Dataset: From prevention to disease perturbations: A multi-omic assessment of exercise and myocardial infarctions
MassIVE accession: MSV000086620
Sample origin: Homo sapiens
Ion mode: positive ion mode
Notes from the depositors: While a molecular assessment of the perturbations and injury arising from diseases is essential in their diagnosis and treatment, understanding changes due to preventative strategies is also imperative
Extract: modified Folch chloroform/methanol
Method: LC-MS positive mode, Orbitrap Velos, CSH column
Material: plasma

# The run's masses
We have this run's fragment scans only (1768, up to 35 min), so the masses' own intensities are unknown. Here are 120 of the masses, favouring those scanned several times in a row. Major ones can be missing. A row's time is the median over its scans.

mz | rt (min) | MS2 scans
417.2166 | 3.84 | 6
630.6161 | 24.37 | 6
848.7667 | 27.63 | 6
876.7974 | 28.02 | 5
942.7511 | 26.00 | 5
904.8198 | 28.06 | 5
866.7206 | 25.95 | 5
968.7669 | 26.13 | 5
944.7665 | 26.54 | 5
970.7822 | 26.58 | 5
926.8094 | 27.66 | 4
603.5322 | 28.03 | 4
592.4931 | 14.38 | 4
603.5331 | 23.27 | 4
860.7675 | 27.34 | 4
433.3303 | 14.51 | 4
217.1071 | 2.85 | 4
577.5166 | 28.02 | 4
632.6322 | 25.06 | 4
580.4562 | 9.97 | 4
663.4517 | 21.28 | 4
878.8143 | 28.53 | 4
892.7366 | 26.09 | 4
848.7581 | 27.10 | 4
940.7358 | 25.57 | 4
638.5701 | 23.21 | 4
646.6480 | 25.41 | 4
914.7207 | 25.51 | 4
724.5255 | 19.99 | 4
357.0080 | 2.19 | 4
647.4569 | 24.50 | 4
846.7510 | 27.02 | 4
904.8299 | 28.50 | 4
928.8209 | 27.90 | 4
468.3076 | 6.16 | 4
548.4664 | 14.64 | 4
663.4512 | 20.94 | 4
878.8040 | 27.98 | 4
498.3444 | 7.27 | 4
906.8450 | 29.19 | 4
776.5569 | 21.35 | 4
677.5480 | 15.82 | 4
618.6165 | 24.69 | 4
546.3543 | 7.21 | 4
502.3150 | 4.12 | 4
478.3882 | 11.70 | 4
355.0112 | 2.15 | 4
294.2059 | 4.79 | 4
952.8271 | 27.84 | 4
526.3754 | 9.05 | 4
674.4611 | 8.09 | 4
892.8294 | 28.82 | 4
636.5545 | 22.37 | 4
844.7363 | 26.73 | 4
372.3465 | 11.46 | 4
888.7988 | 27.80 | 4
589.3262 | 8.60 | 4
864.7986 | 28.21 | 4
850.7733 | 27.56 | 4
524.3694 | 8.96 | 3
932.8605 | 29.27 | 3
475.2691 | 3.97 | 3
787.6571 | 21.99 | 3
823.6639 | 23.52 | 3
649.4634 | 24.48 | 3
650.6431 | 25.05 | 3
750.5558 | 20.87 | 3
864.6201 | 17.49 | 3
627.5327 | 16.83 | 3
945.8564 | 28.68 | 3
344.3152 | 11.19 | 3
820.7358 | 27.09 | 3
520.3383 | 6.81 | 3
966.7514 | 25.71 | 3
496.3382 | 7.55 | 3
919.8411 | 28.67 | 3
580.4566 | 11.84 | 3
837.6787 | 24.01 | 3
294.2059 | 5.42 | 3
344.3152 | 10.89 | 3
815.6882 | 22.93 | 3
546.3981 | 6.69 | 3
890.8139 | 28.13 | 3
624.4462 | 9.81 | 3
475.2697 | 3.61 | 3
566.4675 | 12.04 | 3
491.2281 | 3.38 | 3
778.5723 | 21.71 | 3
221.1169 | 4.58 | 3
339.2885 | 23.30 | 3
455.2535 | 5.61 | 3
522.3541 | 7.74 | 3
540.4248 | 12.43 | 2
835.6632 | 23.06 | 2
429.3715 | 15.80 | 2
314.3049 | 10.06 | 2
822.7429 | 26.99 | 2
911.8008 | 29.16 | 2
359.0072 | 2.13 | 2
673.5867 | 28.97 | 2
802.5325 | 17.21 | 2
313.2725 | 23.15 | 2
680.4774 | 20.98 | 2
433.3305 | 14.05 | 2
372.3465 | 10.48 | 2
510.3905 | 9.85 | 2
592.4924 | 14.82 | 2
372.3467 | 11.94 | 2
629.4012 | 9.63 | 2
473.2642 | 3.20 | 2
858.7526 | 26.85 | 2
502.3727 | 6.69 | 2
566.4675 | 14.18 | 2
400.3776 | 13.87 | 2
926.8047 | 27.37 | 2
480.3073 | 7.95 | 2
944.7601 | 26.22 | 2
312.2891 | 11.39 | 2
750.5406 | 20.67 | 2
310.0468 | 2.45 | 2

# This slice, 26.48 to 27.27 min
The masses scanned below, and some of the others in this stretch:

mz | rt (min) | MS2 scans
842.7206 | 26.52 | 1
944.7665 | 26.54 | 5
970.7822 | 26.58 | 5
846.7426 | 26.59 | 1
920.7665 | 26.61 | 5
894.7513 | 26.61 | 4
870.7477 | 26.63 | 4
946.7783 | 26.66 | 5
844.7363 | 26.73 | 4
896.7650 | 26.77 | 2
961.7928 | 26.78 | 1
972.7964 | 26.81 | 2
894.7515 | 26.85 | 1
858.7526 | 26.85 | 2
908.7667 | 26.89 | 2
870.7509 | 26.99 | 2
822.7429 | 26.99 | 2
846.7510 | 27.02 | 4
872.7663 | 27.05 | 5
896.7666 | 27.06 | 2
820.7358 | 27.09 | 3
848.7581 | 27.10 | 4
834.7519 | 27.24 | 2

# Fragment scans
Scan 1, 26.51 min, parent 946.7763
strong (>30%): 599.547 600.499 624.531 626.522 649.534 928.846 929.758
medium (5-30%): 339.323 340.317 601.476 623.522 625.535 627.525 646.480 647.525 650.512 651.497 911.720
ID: Tentative composition C61H102NO6+. The selected precursor is its M+2 isotope peak.

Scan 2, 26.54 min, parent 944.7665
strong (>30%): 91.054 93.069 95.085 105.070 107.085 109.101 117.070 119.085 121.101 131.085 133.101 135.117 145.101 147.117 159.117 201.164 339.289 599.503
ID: C61H102NO6+; most likely C61H98O6 as [M+NH4]+. No structure assigned. Likely class: Glycerolipids.

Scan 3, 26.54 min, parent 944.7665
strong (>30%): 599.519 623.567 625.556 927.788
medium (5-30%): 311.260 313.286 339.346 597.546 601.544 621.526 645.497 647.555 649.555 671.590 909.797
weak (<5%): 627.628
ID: C61H102NO6+; most likely C61H98O6 as [M+NH4]+. No structure assigned. Likely class: Glycerolipids.

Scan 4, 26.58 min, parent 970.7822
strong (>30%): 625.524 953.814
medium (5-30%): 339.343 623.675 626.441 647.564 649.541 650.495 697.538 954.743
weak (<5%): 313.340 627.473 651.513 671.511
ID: Ion formula C63H104NO6+; adduct and structure open.

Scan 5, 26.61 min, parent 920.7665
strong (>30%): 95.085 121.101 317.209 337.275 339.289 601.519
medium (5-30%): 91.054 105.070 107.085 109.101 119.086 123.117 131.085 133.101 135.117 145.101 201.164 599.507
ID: Ion formula C59H102NO6+; adduct and structure open. Likely class: Glycerolipids.

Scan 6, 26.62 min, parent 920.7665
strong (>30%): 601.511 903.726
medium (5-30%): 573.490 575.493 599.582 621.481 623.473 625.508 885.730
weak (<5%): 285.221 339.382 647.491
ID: Ion formula C59H102NO6+; adduct and structure open.

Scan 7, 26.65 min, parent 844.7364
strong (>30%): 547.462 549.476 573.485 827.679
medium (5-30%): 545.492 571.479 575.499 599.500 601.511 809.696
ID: Ion formula C53H98NO6+; adduct and structure open.

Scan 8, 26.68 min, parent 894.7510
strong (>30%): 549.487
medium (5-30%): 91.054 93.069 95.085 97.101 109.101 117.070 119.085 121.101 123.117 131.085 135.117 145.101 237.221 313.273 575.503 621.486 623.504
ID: Level 3: TG 54:7 | C57H96O6 | [M+NH4]+. Sum composition; the individual chains are not resolved.

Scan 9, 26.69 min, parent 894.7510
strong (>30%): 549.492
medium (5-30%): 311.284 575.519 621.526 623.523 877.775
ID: Ion formula C57H100NO6+; adduct and structure open. Likely class: Glycerolipids.

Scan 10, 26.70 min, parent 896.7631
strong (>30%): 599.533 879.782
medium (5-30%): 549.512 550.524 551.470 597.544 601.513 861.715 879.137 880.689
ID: Tentative composition C57H100NO6+. The selected precursor is its M+2 isotope peak.

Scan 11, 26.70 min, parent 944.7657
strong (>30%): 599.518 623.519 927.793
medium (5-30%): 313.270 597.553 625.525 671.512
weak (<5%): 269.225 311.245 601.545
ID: Tentative composition C61H102NO6+.

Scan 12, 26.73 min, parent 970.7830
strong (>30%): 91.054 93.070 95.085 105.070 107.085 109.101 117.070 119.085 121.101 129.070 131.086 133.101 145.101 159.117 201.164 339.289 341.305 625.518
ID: C63H104NO6+; most likely C63H100O6 as [M+NH4]+. No structure assigned. Likely class: Glycerolipids.

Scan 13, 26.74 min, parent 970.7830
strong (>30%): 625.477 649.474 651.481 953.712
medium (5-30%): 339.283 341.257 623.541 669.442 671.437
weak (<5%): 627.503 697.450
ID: Ion formula C63H104NO6+; adduct and structure open.

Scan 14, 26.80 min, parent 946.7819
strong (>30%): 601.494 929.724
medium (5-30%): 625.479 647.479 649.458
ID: Tentative composition C61H104NO6+.

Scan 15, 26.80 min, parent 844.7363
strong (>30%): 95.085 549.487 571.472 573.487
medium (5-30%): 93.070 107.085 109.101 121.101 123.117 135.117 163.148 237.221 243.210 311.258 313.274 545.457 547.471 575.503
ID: Level 3: TG 50:4 | C53H94O6 | [M+NH4]+. Sum composition; the individual chains are not resolved.

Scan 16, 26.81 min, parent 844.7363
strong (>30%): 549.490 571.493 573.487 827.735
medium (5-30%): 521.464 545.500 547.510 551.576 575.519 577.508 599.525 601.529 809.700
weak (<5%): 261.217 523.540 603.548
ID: Ion formula C53H98NO6+; adduct and structure open. Likely class: Glycerolipids.

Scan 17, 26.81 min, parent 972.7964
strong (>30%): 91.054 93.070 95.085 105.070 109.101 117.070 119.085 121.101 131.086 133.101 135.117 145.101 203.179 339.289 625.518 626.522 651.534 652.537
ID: Tentative composition C63H106NO6+.

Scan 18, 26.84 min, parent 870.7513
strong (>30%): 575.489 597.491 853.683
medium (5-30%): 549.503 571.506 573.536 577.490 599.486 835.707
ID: Tentative composition C55H100NO6+. Much of the strong signal is not assigned to this ion.

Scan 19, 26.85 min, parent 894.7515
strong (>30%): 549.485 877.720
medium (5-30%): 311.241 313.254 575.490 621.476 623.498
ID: C57H100NO6+; most likely C57H96O6 as [M+NH4]+. No structure assigned. Likely class: Glycerolipids.

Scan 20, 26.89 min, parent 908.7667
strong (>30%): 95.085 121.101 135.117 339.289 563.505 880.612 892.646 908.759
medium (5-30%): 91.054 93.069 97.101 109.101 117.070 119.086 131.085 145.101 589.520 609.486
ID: The ion is best explained as C58H102NO6+.

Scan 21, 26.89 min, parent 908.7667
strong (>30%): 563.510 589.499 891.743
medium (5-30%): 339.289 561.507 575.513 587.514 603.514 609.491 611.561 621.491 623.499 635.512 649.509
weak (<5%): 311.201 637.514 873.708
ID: Ion formula C58H102NO6+; adduct and structure open. Likely class: Glycerolipids.

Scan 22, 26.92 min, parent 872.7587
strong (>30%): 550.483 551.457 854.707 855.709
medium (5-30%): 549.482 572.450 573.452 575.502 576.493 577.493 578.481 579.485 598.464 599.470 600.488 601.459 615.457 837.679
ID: Tentative composition C55H100NO6+. The selected precursor is its M+2 isotope peak.

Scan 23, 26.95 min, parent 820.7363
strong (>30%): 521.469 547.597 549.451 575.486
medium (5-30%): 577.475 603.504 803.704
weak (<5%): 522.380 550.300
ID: Ion formula C51H98NO6+; adduct and structure open. This scan alone may not settle the call.

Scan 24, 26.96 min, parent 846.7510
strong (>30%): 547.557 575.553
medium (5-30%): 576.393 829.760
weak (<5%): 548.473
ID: Tentative composition C53H100NO6+. This scan alone may not settle the call.

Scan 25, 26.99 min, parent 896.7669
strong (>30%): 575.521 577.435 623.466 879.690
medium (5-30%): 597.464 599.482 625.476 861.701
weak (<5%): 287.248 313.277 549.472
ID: Tentative composition C57H102NO6+.

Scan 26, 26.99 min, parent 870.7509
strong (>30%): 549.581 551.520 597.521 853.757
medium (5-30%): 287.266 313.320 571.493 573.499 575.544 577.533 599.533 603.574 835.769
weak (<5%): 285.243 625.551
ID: Tentative composition C55H100NO6+.

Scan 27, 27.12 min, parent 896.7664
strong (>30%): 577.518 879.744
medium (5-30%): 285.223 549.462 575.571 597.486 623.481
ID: C57H102NO6+; most likely C57H98O6 as [M+NH4]+. No structure assigned. Likely class: Glycerolipids.

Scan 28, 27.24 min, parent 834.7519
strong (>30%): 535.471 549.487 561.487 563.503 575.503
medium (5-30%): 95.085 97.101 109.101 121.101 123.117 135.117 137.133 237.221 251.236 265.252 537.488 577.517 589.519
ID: Lipid: TG 49:2 (C52H96O6, [M+NH4]+).

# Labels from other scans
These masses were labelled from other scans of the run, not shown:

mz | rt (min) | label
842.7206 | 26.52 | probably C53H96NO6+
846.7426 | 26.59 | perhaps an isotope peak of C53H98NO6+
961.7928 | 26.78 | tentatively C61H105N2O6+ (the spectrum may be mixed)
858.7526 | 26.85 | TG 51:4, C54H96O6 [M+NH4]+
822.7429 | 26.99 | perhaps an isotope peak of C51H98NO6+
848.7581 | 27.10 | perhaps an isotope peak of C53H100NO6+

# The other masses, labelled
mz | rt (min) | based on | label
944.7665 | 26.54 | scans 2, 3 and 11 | probably C61H98O6 [M+NH4]+
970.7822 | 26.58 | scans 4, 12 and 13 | probably C63H100O6 [M+NH4]+
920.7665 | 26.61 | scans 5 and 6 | C59H102NO6+
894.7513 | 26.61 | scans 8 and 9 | TG 54:7, C57H96O6 [M+NH4]+
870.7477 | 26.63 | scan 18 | tentatively C55H100NO6+ (the spectrum may be mixed)
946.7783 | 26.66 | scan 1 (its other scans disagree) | perhaps an isotope peak of C61H102NO6+
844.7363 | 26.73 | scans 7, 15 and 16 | TG 50:4, C53H94O6 [M+NH4]+
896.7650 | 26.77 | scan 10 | perhaps an isotope peak of C57H100NO6+
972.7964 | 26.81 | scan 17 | tentatively C63H106NO6+
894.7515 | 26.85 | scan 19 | probably C57H96O6 [M+NH4]+
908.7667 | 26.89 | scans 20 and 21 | C58H102NO6+
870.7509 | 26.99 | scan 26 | tentatively C55H100NO6+
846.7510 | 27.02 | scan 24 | tentatively C53H100NO6+
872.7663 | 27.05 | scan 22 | perhaps an isotope peak of C55H100NO6+
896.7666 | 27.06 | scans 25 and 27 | probably C57H98O6 [M+NH4]+
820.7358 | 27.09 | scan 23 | probably C51H98NO6+
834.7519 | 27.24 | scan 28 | TG 49:2, C52H96O6 [M+NH4]+